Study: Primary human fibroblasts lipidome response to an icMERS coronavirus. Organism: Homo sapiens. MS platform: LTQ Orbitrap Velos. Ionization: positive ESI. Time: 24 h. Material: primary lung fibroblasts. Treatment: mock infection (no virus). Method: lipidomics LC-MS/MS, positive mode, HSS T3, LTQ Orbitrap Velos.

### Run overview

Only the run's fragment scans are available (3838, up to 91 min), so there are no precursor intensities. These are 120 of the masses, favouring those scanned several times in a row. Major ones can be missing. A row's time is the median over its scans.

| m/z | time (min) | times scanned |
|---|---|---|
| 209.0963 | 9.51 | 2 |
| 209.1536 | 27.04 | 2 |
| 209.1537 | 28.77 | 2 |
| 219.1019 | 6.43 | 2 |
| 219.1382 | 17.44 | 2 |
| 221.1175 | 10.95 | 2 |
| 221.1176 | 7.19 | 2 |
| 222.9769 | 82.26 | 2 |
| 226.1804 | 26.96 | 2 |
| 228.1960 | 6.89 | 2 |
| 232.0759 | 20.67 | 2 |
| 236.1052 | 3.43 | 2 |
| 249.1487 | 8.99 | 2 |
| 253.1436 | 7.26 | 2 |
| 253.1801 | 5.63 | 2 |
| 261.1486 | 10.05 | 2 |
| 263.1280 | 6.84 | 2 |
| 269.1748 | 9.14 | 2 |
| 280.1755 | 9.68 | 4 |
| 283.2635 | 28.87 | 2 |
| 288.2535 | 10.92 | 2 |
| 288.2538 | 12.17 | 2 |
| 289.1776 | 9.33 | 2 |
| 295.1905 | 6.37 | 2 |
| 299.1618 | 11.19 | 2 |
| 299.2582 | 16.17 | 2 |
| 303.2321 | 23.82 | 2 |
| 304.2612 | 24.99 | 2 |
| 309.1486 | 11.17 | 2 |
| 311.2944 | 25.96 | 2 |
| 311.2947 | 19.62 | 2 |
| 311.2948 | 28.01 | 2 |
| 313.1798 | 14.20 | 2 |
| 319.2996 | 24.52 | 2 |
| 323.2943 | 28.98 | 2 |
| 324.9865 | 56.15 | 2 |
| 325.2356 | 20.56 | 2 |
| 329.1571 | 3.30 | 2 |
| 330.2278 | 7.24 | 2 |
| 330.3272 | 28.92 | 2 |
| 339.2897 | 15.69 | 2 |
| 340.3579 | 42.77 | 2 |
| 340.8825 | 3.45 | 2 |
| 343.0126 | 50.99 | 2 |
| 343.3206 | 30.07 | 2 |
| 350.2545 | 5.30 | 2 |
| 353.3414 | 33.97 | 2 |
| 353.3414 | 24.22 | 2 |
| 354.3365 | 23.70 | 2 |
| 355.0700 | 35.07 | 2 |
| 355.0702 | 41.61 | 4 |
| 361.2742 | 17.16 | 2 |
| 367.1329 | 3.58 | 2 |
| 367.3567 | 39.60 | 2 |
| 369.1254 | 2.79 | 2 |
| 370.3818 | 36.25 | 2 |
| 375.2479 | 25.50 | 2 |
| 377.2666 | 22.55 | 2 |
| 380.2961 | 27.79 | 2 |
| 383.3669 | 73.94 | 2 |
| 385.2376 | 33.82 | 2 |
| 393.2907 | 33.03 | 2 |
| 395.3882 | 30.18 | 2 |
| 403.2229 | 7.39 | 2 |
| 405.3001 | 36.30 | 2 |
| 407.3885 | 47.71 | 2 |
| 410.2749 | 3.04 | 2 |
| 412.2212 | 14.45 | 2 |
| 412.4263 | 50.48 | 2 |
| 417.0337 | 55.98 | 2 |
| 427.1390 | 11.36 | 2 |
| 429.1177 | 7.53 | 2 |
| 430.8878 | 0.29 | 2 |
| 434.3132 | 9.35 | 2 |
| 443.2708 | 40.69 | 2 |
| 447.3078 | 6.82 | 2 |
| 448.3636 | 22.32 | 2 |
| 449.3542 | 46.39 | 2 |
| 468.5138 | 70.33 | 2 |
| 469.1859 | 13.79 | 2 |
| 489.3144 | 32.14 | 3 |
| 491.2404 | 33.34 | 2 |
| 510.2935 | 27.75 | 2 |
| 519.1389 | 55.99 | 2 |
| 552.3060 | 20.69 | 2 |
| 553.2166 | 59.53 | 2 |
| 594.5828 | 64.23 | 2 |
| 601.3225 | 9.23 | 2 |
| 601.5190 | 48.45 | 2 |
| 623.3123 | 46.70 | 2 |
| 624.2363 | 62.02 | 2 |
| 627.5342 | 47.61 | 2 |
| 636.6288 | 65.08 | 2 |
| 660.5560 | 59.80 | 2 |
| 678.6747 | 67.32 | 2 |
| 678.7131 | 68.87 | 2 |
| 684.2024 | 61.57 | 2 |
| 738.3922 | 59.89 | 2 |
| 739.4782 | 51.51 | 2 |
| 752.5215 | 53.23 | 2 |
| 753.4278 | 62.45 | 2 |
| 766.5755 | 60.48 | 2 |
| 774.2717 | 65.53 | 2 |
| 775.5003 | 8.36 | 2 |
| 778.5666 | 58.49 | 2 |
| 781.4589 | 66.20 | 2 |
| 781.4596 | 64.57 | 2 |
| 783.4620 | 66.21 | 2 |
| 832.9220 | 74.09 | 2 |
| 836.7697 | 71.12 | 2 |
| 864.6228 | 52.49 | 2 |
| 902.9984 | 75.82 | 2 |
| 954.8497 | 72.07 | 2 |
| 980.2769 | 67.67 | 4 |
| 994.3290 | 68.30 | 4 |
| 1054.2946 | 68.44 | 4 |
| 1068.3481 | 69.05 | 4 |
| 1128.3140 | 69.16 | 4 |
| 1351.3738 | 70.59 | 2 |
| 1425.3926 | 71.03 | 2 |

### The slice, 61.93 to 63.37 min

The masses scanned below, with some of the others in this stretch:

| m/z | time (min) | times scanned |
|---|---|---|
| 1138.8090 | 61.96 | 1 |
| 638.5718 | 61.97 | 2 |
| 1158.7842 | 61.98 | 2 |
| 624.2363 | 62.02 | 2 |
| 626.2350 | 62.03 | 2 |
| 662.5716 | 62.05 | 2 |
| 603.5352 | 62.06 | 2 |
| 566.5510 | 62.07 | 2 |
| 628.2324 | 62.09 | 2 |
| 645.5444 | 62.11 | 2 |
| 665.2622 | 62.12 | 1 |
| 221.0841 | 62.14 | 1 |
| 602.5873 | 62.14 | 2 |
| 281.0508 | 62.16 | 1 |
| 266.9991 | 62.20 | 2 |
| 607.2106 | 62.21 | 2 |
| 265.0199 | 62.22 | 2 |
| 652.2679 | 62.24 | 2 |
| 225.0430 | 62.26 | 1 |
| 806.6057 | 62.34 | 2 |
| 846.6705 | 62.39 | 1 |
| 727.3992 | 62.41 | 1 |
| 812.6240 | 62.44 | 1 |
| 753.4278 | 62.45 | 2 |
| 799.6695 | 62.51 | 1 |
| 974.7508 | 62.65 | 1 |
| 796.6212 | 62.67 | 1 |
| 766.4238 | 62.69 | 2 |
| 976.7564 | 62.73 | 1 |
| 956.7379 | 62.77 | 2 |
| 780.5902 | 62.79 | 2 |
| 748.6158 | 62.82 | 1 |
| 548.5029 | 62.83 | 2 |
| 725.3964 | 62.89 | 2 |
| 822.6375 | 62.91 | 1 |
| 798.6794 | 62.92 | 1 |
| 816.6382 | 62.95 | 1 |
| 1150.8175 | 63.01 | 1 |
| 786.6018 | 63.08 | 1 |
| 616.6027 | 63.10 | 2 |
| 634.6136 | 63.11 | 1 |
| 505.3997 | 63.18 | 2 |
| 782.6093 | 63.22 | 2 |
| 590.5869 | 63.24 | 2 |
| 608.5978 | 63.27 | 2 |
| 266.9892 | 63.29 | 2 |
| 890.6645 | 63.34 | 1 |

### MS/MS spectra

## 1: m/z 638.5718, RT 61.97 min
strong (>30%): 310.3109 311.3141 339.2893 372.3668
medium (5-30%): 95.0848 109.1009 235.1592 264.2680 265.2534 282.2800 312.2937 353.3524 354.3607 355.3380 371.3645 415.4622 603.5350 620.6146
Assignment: Tentative composition C39H76NO5+.

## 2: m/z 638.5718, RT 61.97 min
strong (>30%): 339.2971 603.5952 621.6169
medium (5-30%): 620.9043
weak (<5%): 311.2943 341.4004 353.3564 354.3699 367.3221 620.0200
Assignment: Tentative composition C39H76NO5+. A better scan would help confirm this. Some main peaks are unassigned, so the spectrum may be mixed.

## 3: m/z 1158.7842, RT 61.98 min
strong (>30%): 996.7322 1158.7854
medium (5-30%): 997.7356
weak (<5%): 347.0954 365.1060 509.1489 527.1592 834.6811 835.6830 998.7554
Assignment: Tentatively CCCCCCCCCCCCCC=CC(O)C(COC1OC(CO)C(O)C(OC2OC(CO)C(O)C(O)C2O)C1OC1OC(CO)C(O)C(O)C1O)NC(=O)CCCCCCCCCCCCCCCCCCCCCCC or a related isomer (C60H113NO18, [M+Na]+). Class: Sphingolipids.
Chance of each structure for C60H113NO18 [M+Na]+: 0.33 CCCCCCCCCCCCCC=CC(O)C(COC1OC(CO)C(O)C(OC2OC(CO)C(O)C(O)C2O)C1OC1OC(CO)C(O)C(O)C1O)NC(=O)CCCCCCCCCCCCCCCCCCCCCCC; 0.09 CCCCCCCCCCCCCC=CC(O)C(COC1OC(COC2OC(CO)C(OC3OC(CO)C(O)C(O)C3O)C(O)C2O)C(O)C(O)C1O)NC(=O)CCCCCCCCCCCCCCCCCCCCCCC; 0.07 CCCCCCCCCCCCCC=CC(O)C(COC1OC(CO)C(OC2OC(CO)C(OC3OC(CO)C(O)C(O)C3O)C(O)C2O)C(O)C1O)NC(=O)CCCCCCCCCCCCCCCCCCCCCCC; 0.05 iGb3Cer d18:1/24:0, CCCCCCCCCCCCCC=CC(O)C(COC1OC(CO)C(OC2OC(CO)C(O)C(OC3OC(CO)C(O)C(O)C3O)C2O)C(O)C1O)NC(=O)CCCCCCCCCCCCCCCCCCCCCCC; 0.46 none of these
Peaks: m/z 996.7322 C54H103NNaO13+ loss of C6H10O5; m/z 1158.7854 C60H113NNaO18+ (precursor)

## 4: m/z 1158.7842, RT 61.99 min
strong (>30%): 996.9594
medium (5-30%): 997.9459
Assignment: Tentative composition C60H113NNaO18+. A better scan would help confirm this.

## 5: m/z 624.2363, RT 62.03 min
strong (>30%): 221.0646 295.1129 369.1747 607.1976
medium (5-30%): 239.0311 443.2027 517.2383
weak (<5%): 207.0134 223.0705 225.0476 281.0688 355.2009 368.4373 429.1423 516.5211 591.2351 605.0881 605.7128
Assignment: Likely siloxane background ion. A better scan would help confirm this.

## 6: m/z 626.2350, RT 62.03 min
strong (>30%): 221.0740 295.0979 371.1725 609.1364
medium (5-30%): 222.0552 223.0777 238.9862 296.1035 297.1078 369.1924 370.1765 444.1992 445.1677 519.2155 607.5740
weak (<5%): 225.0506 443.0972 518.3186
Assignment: Likely siloxane background ion. A better scan would help confirm this.

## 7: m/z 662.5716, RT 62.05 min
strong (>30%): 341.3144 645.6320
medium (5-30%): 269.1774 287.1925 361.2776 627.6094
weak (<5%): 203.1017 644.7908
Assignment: Composition C41H76NO5+; not identified further. A better scan would help confirm this. Some main peaks are unassigned, so the spectrum may be mixed.

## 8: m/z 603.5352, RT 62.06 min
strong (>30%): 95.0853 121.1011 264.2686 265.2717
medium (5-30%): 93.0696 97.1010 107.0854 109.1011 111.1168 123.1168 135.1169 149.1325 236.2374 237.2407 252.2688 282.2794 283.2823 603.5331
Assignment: Composition C39H71O4+; not identified further. A better scan would help confirm this. Some main peaks are unassigned, so the spectrum may be mixed.

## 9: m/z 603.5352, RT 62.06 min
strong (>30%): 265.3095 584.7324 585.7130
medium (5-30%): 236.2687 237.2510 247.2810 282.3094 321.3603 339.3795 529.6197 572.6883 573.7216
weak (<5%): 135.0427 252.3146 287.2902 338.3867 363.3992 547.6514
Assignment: Composition C39H71O4+; not identified further. A better scan would help confirm this. Some main peaks are unassigned, so the spectrum may be mixed.

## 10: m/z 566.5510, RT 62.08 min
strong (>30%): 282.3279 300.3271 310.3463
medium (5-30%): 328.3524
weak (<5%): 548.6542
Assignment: Likely formula C36H71NO3 ([M+H]+, ion C36H72NO3+). A better scan would help confirm this.
Peaks: m/z 300.3271 C19H42NO+; m/z 310.3463 C21H44N+

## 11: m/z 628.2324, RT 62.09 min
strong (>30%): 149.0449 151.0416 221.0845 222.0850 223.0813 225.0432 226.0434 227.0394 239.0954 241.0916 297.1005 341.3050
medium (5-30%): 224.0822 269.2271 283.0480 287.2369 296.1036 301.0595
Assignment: No formula scored well. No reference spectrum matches.

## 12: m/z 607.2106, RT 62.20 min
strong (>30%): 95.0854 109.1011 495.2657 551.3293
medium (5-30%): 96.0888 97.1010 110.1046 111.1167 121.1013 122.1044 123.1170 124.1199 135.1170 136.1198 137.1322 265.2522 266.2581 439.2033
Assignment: Low-mass fragments fit 137.1322 C10H17+, 135.1170 C10H15+, 123.1170 C9H15+, 121.1013 C9H13+, 111.1167 C8H15+, 109.1011 C8H13+, 97.1010 C7H13+, 95.0854 C7H11+. No formula scored well. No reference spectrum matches.

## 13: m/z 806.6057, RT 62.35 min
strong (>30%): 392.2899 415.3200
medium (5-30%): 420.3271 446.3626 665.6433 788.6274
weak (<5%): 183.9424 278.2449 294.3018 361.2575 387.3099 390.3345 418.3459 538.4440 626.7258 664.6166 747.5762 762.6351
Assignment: Composition C47H85NO7P+; not identified further.

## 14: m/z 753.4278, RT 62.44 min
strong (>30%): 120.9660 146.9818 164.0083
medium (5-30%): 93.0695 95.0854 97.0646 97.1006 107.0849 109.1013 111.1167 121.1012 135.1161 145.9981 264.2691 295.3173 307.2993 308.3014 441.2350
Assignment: Low-mass fragments fit 135.1161 C10H15+, 121.1012 C9H13+, 111.1167 C8H15+, 109.1013 C8H13+, 107.0849 C8H11+, 97.1006 C7H13+, 95.0854 C7H11+, 93.0695 C7H9+. No formula scored well. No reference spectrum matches.

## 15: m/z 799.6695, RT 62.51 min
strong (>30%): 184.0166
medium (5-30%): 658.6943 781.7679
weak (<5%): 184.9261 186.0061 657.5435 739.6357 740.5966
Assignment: Likely formula C46H91N2O6P ([M+H]+, ion C46H92N2O6P+). A better scan would help confirm this.
Peaks: m/z 184.0166 C7H7NO3P+

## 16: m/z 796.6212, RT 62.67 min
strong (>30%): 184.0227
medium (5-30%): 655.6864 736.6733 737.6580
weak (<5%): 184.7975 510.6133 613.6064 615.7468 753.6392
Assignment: Tentative composition C46H87NO7P+. A better scan would help confirm this.

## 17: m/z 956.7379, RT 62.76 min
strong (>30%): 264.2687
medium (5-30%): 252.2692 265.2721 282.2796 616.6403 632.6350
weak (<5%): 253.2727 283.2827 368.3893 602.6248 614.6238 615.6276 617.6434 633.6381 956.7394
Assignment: Tentatively the lipid Hex2Cer 42:1;O2 (C54H103NO13, [M+H-H2O]+).
Peaks: m/z 252.2692 C17H34N+; m/z 264.2687 C18H34N+; m/z 282.2796 C18H36NO+; m/z 614.6238 C42H80NO+; m/z 616.6403 C42H82NO+; m/z 632.6350 C42H82NO2+; m/z 956.7394 C54H102NO12+ (precursor)

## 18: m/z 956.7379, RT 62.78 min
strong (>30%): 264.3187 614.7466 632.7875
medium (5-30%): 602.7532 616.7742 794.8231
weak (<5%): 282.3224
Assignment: Composition C54H102NO12+; not identified further. A better scan would help confirm this. Some main peaks are unassigned, so the spectrum may be mixed.

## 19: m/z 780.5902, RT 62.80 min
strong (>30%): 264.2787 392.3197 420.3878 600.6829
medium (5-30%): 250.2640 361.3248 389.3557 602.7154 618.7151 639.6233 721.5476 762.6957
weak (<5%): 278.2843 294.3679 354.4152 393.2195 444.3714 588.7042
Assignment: Tentative composition C45H83NO7P+.

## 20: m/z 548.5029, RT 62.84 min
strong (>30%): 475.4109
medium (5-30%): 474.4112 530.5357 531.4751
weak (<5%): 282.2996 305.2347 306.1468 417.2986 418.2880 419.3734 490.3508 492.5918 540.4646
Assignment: Tentative composition C35H66NO3+. A better scan would help confirm this.

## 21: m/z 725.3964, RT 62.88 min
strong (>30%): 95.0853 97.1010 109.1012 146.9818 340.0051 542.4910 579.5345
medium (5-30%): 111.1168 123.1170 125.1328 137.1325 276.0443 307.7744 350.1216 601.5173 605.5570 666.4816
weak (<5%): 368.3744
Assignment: Low-mass fragments fit 137.1325 C10H17+, 125.1328 C9H17+, 123.1170 C9H15+, 111.1168 C8H15+, 109.1012 C8H13+, 97.1010 C7H13+, 95.0853 C7H11+. No formula scored well. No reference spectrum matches.

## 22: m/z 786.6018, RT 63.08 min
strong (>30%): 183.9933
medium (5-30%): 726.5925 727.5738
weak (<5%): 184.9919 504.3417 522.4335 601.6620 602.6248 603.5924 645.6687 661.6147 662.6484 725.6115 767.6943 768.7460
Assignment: Tentative composition C44H85NO8P+.

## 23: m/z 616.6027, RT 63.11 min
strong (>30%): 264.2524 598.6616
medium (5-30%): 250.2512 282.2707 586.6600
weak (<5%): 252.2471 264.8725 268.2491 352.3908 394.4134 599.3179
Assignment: Composition C41H78NO2+; not identified further. A better scan would help confirm this. Some main peaks are unassigned, so the spectrum may be mixed.

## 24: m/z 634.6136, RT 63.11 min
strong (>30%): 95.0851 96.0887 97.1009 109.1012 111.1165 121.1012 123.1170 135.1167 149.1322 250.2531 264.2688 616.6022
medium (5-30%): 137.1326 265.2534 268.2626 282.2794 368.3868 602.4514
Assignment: Cer 41:2;O2, C41H79NO3, [M+H]+; ceramide by its class-specific fragments. Only the total of carbons and double bonds is known.
Peaks: m/z 95.0851 C7H11+; m/z 97.1009 C7H13+; m/z 109.1012 C8H13+; m/z 111.1165 C8H15+; m/z 121.1012 C9H13+; m/z 123.1170 C9H15+; m/z 135.1167 C10H15+; m/z 137.1326 C10H17+; m/z 149.1322 C11H17+; m/z 250.2531 C17H32N+; m/z 264.2688 C18H34N+; m/z 265.2534 C18H33O+; m/z 268.2626 C17H34NO+; m/z 282.2794 C18H36NO+; m/z 368.3868 C24H50NO+; m/z 616.6022 C41H78NO2+ loss of H2O

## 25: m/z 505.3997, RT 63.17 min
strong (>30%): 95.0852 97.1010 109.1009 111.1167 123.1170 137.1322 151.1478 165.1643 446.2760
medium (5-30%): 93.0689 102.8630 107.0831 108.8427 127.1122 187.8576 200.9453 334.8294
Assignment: Low-mass fragments fit 165.1643 C12H21+, 151.1478 C11H19+, 137.1322 C10H17+, 127.1122 C8H15O+, 123.1170 C9H15+, 111.1167 C8H15+, 109.1009 C8H13+, 97.1010 C7H13+, 95.0852 C7H11+. Ranked ion formulas (unconfirmed): C28H58O5P+ 0.10. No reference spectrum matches.

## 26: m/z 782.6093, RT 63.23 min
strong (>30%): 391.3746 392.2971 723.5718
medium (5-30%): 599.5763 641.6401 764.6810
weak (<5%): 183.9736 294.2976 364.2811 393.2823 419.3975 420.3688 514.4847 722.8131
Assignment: Composition C45H85NO7P+; not identified further. A better scan would help confirm this.

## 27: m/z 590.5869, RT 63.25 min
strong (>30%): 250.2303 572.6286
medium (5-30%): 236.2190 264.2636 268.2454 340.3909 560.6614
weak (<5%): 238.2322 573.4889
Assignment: Composition C39H76NO2+; not identified further. A better scan would help confirm this. Some main peaks are unassigned, so the spectrum may be mixed.

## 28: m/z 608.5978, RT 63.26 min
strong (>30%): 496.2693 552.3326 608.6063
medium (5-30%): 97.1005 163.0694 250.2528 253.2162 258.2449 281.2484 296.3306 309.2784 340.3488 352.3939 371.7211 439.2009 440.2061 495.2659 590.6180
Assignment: Tentative composition C39H78NO3+.

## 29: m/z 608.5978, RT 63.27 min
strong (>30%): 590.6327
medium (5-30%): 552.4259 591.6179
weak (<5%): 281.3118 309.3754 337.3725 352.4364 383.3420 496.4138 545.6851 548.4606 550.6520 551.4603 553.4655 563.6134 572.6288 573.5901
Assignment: Tentative composition C39H78NO3+. A better scan would help confirm this. Some main peaks are unassigned, so the spectrum may be mixed.

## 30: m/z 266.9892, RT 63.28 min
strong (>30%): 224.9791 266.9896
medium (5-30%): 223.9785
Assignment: Likely inorganic or metal-containing ion.

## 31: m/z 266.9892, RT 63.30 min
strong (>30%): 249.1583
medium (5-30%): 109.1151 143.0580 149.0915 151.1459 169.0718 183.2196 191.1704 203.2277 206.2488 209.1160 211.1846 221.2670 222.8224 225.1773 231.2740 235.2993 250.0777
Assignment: Likely inorganic or metal-containing ion. A better scan would help confirm this.

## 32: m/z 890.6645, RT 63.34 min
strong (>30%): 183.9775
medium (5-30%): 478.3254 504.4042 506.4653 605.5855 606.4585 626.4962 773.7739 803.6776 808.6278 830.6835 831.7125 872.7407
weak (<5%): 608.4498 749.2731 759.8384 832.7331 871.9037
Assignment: Tentatively the lipid PC 44:5;O (C52H94NO9P, [M+H-H2O]+).
Peaks: m/z 504.4042 C31H54NO4+; m/z 605.5855 C40H77O3+

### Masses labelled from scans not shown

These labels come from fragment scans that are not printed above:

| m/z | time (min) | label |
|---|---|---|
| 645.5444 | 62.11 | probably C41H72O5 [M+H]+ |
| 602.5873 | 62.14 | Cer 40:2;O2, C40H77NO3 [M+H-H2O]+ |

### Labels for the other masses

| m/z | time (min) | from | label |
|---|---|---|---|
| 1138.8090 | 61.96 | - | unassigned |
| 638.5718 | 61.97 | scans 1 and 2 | tentatively C39H76NO5+ |
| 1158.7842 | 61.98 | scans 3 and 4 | tentatively CCCCCCCCCCCCCC=CC(O)C(COC1OC(CO)C(O)C(OC2OC(CO)C(O)C(O)C2O)C1OC1OC(CO)C(O)C(O)C1O)NC(=O)CCCCCCCCCCCCCCCCCCCCCCC or an isomer, C60H113NO18 [M+Na]+ |
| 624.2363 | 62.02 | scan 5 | probably a siloxane background ion |
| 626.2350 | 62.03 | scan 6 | probably a siloxane background ion |
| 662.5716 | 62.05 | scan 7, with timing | probably [M+NH4]+ of the molecule that gives 645.5444 (C41H72O5) |
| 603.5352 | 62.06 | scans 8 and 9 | probably C39H71O4+ (the spectrum may be mixed) |
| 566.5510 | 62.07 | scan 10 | probably C36H71NO3 [M+H]+ |
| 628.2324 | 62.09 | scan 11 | unassigned |
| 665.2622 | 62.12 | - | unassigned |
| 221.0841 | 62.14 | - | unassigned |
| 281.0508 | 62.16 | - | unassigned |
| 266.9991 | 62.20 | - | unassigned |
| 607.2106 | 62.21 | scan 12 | unassigned |
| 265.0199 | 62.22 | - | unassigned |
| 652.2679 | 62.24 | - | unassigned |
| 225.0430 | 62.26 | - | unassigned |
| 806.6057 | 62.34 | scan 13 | probably C47H85NO7P+ |
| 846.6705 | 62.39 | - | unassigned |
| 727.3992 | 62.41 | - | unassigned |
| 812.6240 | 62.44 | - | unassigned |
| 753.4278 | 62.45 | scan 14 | unassigned |
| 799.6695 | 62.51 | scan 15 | probably C46H91N2O6P [M+H]+ |
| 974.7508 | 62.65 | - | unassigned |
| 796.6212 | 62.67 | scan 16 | tentatively C46H87NO7P+ |
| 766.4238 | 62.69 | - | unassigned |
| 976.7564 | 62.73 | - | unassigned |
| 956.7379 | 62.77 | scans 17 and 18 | tentatively Hex2Cer 42:1;O2, C54H103NO13 [M+H-H2O]+ |
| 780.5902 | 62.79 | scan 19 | tentatively C45H83NO7P+ |
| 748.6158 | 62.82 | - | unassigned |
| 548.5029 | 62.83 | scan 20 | tentatively C35H66NO3+ |
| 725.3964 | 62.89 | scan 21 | unassigned |
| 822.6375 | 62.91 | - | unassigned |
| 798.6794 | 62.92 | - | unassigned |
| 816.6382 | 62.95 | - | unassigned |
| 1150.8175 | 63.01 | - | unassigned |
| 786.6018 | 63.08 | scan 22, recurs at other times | tentatively C44H85NO8P+ (perhaps background, or a peak's tail) |
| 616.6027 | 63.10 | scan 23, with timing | probably [M+H-H2O]+ of the molecule that gives 634.6136 (Cer 41:2;O2) |
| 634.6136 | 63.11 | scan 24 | Cer 41:2;O2, C41H79NO3 [M+H]+ |
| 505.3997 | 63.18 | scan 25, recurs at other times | unassigned (perhaps background, or a peak's tail) |
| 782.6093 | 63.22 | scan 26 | probably C45H85NO7P+ |
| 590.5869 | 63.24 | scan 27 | probably C39H76NO2+ (the spectrum may be mixed) |
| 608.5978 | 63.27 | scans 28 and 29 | tentatively C39H78NO3+ |
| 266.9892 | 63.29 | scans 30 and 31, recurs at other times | probably an inorganic or metal-containing ion (perhaps background, or a peak's tail) |
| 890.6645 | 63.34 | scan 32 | tentatively PC 44:5;O, C52H94NO9P [M+H-H2O]+ |

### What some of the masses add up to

- At 62.11 min, 2 masses probably come from one molecule, C41H72O5: 645.5444 [M+H]+ and 662.5716 [M+NH4]+.
- At 63.11 min, 2 masses probably come from one molecule, Cer 41:2;O2 (C41H79NO3): 634.6136 [M+H]+ and 616.6027 [M+H-H2O]+.